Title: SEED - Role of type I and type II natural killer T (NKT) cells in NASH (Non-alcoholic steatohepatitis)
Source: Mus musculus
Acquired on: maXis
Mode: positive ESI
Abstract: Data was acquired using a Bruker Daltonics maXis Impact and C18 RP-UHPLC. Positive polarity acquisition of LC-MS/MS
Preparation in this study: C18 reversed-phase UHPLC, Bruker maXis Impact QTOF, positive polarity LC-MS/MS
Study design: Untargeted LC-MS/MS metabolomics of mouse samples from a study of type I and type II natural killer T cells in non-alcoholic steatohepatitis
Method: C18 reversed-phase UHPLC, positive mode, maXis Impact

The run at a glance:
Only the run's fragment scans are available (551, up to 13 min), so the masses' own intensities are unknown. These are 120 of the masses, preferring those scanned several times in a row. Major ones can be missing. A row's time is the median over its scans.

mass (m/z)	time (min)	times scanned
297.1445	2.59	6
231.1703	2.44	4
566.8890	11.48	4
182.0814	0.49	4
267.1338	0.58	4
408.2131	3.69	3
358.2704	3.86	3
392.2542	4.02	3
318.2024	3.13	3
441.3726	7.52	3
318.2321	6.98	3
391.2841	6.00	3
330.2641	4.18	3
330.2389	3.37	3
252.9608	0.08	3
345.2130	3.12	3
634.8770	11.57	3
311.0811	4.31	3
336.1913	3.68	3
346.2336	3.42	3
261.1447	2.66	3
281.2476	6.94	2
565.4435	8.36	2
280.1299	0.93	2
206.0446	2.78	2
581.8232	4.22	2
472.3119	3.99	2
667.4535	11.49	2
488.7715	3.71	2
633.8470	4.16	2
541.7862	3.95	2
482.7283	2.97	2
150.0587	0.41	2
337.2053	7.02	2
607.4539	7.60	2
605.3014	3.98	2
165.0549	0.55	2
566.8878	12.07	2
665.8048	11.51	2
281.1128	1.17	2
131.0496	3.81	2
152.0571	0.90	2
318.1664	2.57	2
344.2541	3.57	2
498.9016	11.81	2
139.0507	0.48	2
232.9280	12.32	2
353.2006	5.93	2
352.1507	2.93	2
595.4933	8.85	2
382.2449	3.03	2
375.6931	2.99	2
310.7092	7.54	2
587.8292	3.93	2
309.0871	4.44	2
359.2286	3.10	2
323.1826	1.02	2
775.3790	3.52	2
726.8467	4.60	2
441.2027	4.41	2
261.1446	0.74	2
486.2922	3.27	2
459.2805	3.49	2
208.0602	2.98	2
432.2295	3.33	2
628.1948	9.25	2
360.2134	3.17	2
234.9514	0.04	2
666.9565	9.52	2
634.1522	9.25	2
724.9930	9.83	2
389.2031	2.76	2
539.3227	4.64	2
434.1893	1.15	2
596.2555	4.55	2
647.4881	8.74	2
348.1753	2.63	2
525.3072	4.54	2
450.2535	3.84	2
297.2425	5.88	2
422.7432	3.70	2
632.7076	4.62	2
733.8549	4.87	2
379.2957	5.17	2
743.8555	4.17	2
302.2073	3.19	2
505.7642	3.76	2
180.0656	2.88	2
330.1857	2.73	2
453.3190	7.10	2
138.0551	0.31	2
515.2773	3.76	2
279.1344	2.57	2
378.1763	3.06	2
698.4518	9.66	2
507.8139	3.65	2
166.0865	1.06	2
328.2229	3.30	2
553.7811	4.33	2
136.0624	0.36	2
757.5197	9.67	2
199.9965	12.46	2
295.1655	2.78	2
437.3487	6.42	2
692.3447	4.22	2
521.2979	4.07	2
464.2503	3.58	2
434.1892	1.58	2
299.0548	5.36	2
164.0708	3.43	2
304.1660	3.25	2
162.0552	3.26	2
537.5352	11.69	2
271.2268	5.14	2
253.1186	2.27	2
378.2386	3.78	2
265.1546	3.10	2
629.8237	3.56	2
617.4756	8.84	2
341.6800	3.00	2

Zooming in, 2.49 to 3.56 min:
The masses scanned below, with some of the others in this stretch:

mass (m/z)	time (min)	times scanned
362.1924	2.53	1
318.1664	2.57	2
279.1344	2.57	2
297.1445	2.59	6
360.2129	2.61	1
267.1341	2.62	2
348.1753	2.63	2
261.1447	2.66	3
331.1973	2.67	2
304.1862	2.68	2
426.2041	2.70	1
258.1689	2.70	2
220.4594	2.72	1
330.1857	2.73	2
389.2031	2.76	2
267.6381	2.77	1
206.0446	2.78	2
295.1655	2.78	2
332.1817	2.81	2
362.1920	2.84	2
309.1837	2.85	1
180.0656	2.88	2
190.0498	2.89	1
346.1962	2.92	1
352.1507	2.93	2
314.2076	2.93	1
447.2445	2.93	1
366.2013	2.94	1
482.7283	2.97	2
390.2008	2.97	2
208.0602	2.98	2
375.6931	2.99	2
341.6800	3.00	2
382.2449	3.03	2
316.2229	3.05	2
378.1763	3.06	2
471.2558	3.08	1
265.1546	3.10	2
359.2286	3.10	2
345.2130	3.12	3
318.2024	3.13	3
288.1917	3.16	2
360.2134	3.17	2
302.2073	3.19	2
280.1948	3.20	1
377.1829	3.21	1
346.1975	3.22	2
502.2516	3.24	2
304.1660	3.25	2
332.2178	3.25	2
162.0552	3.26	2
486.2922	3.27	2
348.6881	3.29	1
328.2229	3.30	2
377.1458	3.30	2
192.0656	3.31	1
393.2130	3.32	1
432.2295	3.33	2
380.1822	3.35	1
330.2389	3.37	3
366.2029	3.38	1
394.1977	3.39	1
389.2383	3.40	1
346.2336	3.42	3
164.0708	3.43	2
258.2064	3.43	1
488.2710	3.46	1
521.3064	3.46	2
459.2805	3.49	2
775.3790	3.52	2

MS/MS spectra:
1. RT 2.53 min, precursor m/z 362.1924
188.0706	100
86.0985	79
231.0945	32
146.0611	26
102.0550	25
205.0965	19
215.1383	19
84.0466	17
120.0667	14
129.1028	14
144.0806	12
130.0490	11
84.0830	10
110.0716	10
Low-mass fragments fit 129.1028 C6H13N2O+, 110.0716 C5H8N3+, 102.0550 C4H8NO2+.

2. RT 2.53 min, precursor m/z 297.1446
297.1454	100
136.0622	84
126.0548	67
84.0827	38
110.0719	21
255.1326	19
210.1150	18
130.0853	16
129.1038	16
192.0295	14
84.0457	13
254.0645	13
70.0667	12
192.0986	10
The ion is C14H21N2O5+. This scan alone may not settle the call.

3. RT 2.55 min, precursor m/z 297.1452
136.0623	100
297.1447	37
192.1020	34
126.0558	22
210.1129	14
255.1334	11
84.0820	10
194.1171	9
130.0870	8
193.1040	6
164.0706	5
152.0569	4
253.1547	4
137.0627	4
The ion is C14H21N2O5+. This scan alone may not settle the call.

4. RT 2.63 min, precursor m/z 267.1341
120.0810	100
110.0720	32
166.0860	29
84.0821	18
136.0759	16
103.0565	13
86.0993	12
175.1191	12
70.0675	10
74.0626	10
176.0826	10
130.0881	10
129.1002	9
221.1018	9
Tentatively H-Thr-Phe-OH, CC(O)C(N)C(=O)NC(Cc1ccccc1)C(=O)O or a related isomer (C13H18N2O4, [M+H]+). Confidence 0.69. Class: Carboxylic acids and derivatives. This scan alone may not settle the call.
Candidates for C13H18N2O4 [M+H]+, with the chance of each: H-Thr-Phe-OH, CC(O)C(N)C(=O)NC(Cc1ccccc1)C(=O)O 33%; something else 67%
Assigned peaks: 84.0821 C5H10N+ (loss of C8H9NO4); 136.0759 C8H10NO+ (loss of C5H9NO3); 166.0860 C9H12NO2+ (loss of C4H7NO2)

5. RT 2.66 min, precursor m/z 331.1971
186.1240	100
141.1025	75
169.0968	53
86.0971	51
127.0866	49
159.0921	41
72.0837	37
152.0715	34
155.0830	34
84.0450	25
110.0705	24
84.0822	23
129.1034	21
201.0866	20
Tentatively Asn-Val-Val, CC(C)C(NC(=O)C(NC(=O)C(N)CC(N)=O)C(C)C)C(=O)O or a related isomer (C14H26N4O5, [M+H]+). Confidence 0.61.
Assigned peaks: 84.0450 C4H6NO+; 86.0971 C5H12N+; 127.0866 C6H11N2O+; 129.1034 C6H13N2O+; 141.1025 C7H13N2O+ (loss of C7H14N2O4); 152.0715 C8H10NO2+ (loss of C6H17N3O3); 155.0830 C7H11N2O2+ (loss of C7H16N2O3); 159.0921 C10H11N2+; 169.0968 C8H13N2O2+ (loss of C6H14N2O3); 186.1240 C8H16N3O2+ (loss of C6H11NO3)

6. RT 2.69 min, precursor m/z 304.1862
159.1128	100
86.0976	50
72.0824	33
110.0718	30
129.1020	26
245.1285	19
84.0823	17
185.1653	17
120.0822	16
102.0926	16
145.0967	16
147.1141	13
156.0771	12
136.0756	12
Ion C13H26N3O5+, likely [M+H]+ of C13H25N3O5; structure open. Confidence 0.87.
Candidates for C13H25N3O5 [M+H]+, with the chance of each: Ser-Val-Val, CC(C)C(NC(=O)C(NC(=O)C(N)CO)C(C)C)C(=O)O 38%; something else 62%
Assigned peaks: 86.0976 C5H12N+; 102.0926 C5H12NO+; 110.0718 C5H8N3+ (loss of C8H18O5); 129.1020 C6H13N2O+ (loss of C7H13NO4); 136.0756 C8H10NO+; 145.0967 C6H13N2O2+ (loss of C7H13NO3); 147.1141 C6H15N2O2+ (loss of C7H11NO3); 156.0771 C6H10N3O2+ (loss of C7H16O3); 159.1128 C7H15N2O2+ (loss of C6H11NO3); 185.1653 C10H21N2O+ (loss of C3H5NO4)

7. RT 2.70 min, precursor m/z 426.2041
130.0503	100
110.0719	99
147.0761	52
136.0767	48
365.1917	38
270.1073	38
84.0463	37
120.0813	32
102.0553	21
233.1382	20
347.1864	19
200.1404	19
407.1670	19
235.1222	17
Low-mass fragments fit 136.0767 C8H10NO+, 130.0503 C5H8NO3+, 110.0719 C5H8N3+, 102.0553 C4H8NO2+.

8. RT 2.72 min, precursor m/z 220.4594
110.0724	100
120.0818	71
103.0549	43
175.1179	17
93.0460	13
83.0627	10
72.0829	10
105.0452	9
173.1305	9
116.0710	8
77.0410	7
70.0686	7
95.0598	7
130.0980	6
Not annotated.

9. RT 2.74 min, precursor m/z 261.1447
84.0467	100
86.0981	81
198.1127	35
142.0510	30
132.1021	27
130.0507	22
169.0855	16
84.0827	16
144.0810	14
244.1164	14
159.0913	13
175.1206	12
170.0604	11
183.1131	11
The ion is C11H21N2O5+. This scan alone may not settle the call. Much of the strong signal is not assigned to this ion.

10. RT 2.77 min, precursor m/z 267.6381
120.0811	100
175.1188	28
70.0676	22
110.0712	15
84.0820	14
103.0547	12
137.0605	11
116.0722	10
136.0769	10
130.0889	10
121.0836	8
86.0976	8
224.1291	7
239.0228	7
Unknown.

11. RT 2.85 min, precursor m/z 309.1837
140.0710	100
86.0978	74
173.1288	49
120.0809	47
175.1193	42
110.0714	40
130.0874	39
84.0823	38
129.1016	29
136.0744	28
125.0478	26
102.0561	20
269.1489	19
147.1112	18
Low-mass fragments fit 130.0874 C6H12NO2+, 110.0714 C5H8N3+.

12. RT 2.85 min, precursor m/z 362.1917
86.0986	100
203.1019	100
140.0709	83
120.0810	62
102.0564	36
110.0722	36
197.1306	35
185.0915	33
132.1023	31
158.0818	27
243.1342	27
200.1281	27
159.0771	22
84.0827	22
The ion is C15H28N3O7+. This scan alone may not settle the call.

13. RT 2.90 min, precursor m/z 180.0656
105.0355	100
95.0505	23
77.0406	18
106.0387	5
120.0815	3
The ion is C9H10NO3+. This scan alone may not settle the call. Much of the strong signal is not assigned to this ion.

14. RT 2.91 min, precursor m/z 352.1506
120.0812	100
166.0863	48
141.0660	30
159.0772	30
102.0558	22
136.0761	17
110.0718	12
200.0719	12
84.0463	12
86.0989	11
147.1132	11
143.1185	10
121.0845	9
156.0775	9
Tentatively Ala-Asp-Phe, CC(N)C(=O)NC(CC(=O)O)C(=O)NC(Cc1ccccc1)C(=O)O or a related isomer (C16H21N3O6, [M+H]+). Confidence 0.62.
Assigned peaks: 102.0558 C4H8NO2+; 110.0718 C5H8N3+; 136.0761 C8H10NO+; 141.0660 C6H9N2O2+; 143.1185 C7H15N2O+; 147.1132 C6H15N2O2+; 156.0775 C6H10N3O2+ (loss of C10H12O4); 159.0772 C6H11N2O3+ (loss of C10H11NO3); 166.0863 C9H12NO2+ (loss of C7H10N2O4); 200.0719 C12H10NO2+ (loss of C4H12N2O4)

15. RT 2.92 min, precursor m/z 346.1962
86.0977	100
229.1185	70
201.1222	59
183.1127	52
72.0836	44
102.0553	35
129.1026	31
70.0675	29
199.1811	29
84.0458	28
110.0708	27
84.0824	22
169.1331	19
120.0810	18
Ion C15H28N3O6+, likely [M+H]+ of C15H27N3O6; structure open. This scan alone may not settle the call. Confidence 0.77.
Assigned peaks: 86.0977 C5H12N+; 102.0553 C4H8NO2+; 110.0708 C5H8N3+; 129.1026 C6H13N2O+; 183.1127 C9H15N2O2+ (loss of C6H13NO4); 199.1811 C11H23N2O+ (loss of C4H5NO5); 229.1185 C10H17N2O4+ (loss of C5H11NO2)

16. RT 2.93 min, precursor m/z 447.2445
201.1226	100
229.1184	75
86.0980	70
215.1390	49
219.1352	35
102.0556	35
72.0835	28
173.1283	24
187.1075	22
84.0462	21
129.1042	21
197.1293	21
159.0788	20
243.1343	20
Ion C19H35N4O8+, likely [M+H]+ of C19H34N4O8; structure open. Confidence 0.90. Class: Polypeptides.
Candidates for C19H34N4O8 [M+H]+, with the chance of each: CC(C)CC(NC(=O)C(CCC(=O)O)NC(=O)C(N)C(C)C)C(=O)NC(CO)C(=O)O (in silico) 12%; CCC(C)C(NC(=O)C(CCC(=O)O)NC(=O)C(N)C(C)C)C(=O)NC(CO)C(=O)O (in silico) 5%; something else 83%
Assigned peaks: 102.0556 C4H8NO2+; 159.0788 C9H9N3+•; 173.1283 C8H17N2O2+; 187.1075 C8H15N2O3+; 197.1293 C10H17N2O2+; 215.1390 C10H19N2O3+; 219.1352 C9H19N2O4+; 229.1184 C10H17N2O4+; 243.1343 C11H19N2O4+

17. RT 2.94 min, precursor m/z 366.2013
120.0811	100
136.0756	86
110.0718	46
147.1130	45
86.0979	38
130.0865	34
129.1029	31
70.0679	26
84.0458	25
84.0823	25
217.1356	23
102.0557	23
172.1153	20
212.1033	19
Ion C18H28N3O5+, likely [M+H]+ of C18H27N3O5; structure open. This scan alone may not settle the call. Confidence 0.91.
Candidates for C18H27N3O5 [M+H]+, with the chance of each: Leu-Phe-Ser, CC(C)CC(N)C(=O)NC(Cc1ccccc1)C(=O)NC(CO)C(=O)O 14%; Leu-Ser-Phe, CC(C)CC(N)C(=O)NC(CO)C(=O)NC(Cc1ccccc1)C(=O)O 3%; something else 83%
Assigned peaks: 102.0557 C4H8NO2+; 110.0718 C5H8N3+; 129.1029 C6H13N2O+; 130.0865 C6H12NO2+; 136.0756 C8H10NO+; 147.1130 C6H15N2O2+; 212.1033 C9H14N3O3+ (loss of C9H14O2)

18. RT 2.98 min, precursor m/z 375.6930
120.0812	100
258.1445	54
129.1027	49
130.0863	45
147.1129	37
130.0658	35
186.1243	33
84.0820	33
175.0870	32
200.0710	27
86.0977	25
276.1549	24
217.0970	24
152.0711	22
Low-mass fragments fit 152.0711 C8H10NO2+, 147.1129 C6H15N2O2+, 130.0658 C9H8N+, 129.1027 C6H13N2O+.

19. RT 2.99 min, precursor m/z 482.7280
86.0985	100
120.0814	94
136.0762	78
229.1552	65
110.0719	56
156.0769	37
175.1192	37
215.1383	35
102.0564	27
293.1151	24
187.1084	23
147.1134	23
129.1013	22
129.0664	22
Low-mass fragments fit 156.0769 C6H10N3O2+, 147.1134 C6H15N2O2+, 136.0762 C8H10NO+, 129.0664 C5H9N2O2+, 110.0719 C5H8N3+.

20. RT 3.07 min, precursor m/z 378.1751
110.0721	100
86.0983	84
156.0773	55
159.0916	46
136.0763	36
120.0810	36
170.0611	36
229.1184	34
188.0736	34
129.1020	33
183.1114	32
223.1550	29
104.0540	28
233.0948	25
Low-mass fragments fit 159.0916 C10H11N2+, 156.0773 C6H10N3O2+, 136.0763 C8H10NO+.

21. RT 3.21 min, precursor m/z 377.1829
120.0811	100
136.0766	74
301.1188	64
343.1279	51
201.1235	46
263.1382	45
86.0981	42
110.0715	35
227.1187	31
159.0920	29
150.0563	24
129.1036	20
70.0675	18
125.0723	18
Tentatively Asn-Pro-Phe, NC(=O)CC(N)C(=O)N1CCCC1C(=O)NC(Cc1ccccc1)C(=O)O or a related isomer (C18H24N4O5, [M+H]+). This scan alone may not settle the call. Confidence 0.58.
Assigned peaks: 110.0715 C5H8N3+; 125.0723 C6H9N2O+; 129.1036 C6H13N2O+; 136.0766 C8H10NO+; 150.0563 C8H8NO2+; 159.0920 C10H11N2+; 201.1235 C9H17N2O3+ (loss of C9H8N2O2); 227.1187 C14H15N2O+ (loss of C4H10N2O4); 301.1188 C16H17N2O4+ (loss of C2H8N2O)

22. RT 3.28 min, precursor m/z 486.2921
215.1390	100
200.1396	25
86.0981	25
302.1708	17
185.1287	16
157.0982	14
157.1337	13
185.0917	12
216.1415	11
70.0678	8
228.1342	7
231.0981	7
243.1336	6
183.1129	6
Ion C22H40N5O7+, likely [M+H]+ of C22H39N5O7; structure open. Confidence 0.87.
Assigned peaks: 157.0982 C7H13N2O2+; 157.1337 C8H17N2O+; 183.1129 C9H15N2O2+; 185.0917 C6H11N5O2+•; 185.1287 C9H17N2O2+; 200.1396 C9H18N3O2+; 215.1390 C10H19N2O3+; 228.1342 C10H18N3O3+; 231.0981 C9H15N2O5+

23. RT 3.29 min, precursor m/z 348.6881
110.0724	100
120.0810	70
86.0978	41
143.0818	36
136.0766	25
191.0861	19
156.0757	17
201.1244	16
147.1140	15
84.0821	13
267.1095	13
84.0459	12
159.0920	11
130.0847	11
Low-mass fragments fit 143.0818 C6H11N2O2+, 136.0766 C8H10NO+.

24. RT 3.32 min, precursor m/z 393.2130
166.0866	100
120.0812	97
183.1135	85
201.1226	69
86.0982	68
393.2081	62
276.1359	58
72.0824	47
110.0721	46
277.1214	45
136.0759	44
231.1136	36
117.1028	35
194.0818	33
Low-mass fragments fit 117.1028 C5H13N2O+.

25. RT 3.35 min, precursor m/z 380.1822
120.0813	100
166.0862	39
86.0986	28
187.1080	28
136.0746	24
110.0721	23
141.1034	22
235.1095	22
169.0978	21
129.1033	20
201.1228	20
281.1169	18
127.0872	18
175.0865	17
Ion C18H26N3O6+, likely [M+H]+ of C18H25N3O6; structure open. Confidence 0.96.
Candidates for C18H25N3O6 [M+H]+, with the chance of each: Val-Asp-Phe, CC(C)C(N)C(=O)NC(CC(=O)O)C(=O)NC(Cc1ccccc1)C(=O)O 18%; something else 82%
Assigned peaks: 110.0721 C5H8N3+; 127.0872 C6H11N2O+; 129.1033 C6H13N2O+; 141.1034 C7H13N2O+; 166.0862 C9H12NO2+; 169.0978 C8H13N2O2+; 175.0865 C10H11N2O+; 187.1080 C8H15N2O3+ (loss of C10H11NO3); 235.1095 C12H15N2O3+ (loss of C6H11NO3); 281.1169 C16H15N3O2+•

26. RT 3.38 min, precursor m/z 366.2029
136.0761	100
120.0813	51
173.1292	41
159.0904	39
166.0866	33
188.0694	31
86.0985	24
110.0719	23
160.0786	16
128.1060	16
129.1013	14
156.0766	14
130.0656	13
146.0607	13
Ion C18H28N3O5+, likely [M+H]+ of C18H27N3O5; structure open. This scan alone may not settle the call. Confidence 0.88.
Candidates for C18H27N3O5 [M+H]+, with the chance of each: Val-Thr-Phe, CC(C)C(N)C(=O)NC(C(=O)NC(Cc1ccccc1)C(=O)O)C(C)O 9%; Thr-Val-Phe, CC(C)C(NC(=O)C(N)C(C)O)C(=O)NC(Cc1ccccc1)C(=O)O 6%; something else 85%
Assigned peaks: 110.0719 C5H8N3+; 130.0656 C9H8N+; 136.0761 C8H10NO+; 146.0607 C9H8NO+; 156.0766 C6H10N3O2+; 166.0866 C9H12NO2+; 173.1292 C8H17N2O2+ (loss of C10H11NO3)

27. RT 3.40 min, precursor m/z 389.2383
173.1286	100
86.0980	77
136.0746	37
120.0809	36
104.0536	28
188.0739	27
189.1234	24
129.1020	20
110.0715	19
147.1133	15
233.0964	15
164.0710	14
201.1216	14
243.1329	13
Best ion formula, uncertain: C17H33N4O6+. Confidence 0.56.
Assigned peaks: 110.0715 C5H8N3+; 129.1020 C6H13N2O+; 136.0746 C6H8N4+•; 147.1133 C6H15N2O2+; 164.0710 C9H10NO2+; 173.1286 C8H17N2O2+; 189.1234 C8H17N2O3+

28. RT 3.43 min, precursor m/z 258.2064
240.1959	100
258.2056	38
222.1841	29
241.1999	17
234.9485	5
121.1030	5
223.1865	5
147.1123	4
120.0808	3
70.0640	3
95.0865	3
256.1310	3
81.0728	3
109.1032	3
Ion C14H28NO3+, likely [M+H]+ of C14H27NO3; structure open. This scan alone may not settle the call. Confidence 0.88.
Candidates for C14H27NO3 [M+H]+, with the chance of each: CC1NC(CCCCCCCC(=O)O)CCC1O 11%; something else 89%
Assigned peaks: 240.1959 C14H26NO2+ (loss of H2O); 258.2056 C14H28NO3+ (precursor)

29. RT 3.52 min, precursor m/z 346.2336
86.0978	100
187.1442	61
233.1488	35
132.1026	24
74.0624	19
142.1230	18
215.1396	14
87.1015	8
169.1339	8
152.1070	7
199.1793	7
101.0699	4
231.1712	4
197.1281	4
The ion is C16H32N3O5+. This scan alone may not settle the call.

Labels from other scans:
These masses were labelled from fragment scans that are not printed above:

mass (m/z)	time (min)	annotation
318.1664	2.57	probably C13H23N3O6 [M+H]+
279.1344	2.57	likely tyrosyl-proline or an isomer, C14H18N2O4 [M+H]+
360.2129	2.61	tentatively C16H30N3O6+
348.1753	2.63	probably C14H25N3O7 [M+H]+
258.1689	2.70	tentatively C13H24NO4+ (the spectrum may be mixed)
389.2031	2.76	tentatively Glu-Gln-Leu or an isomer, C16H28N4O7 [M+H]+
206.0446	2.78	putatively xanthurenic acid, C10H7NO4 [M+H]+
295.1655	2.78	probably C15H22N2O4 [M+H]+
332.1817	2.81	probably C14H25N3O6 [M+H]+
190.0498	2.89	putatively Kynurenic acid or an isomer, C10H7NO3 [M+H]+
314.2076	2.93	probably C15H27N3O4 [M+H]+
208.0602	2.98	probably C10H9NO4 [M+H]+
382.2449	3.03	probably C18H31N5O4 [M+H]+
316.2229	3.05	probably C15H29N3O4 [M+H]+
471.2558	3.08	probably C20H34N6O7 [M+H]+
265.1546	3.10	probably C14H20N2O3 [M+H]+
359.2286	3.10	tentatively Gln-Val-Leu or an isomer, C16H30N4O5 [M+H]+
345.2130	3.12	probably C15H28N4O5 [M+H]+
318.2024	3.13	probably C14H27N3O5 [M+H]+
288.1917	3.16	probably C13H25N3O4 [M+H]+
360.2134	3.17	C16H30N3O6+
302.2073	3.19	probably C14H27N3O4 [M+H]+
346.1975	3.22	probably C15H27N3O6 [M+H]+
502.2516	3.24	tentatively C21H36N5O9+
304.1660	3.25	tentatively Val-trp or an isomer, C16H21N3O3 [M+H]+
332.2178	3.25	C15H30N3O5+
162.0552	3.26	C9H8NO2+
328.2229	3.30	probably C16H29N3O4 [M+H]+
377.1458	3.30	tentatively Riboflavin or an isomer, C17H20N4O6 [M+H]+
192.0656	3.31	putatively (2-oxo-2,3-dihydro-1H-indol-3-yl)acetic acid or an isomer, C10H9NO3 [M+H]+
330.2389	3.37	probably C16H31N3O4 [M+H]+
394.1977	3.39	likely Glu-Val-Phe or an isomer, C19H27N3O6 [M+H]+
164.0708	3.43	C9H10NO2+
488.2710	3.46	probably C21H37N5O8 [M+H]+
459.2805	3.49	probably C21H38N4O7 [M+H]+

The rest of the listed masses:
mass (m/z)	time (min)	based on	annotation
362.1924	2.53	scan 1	unassigned
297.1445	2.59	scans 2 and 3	probably C14H21N2O5+
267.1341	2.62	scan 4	tentatively H-Thr-Phe-OH or an isomer, C13H18N2O4 [M+H]+
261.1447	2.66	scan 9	probably C11H21N2O5+ (the spectrum may be mixed)
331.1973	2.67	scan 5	tentatively Asn-Val-Val or an isomer, C14H26N4O5 [M+H]+
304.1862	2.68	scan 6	probably C13H25N3O5 [M+H]+
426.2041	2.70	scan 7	unassigned
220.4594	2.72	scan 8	unassigned
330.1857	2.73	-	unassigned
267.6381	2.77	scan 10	unassigned
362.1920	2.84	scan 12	probably C15H28N3O7+
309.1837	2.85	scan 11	unassigned
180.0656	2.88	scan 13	probably C9H10NO3+ (the spectrum may be mixed)
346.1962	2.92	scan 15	probably C15H27N3O6 [M+H]+
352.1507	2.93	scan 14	tentatively Ala-Asp-Phe or an isomer, C16H21N3O6 [M+H]+
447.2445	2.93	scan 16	probably C19H34N4O8 [M+H]+
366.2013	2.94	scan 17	probably C18H27N3O5 [M+H]+
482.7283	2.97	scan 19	unassigned
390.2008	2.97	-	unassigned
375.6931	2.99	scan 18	unassigned
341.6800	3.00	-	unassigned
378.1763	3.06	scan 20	unassigned
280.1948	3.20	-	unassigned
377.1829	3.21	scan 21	tentatively Asn-Pro-Phe or an isomer, C18H24N4O5 [M+H]+
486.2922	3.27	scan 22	probably C22H39N5O7 [M+H]+
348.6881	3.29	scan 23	unassigned
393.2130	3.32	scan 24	unassigned
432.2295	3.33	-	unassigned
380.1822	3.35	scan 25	probably C18H25N3O6 [M+H]+
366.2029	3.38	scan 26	probably C18H27N3O5 [M+H]+
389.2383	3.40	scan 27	tentatively C17H33N4O6+
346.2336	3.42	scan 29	probably C16H32N3O5+
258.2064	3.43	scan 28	probably C14H27NO3 [M+H]+
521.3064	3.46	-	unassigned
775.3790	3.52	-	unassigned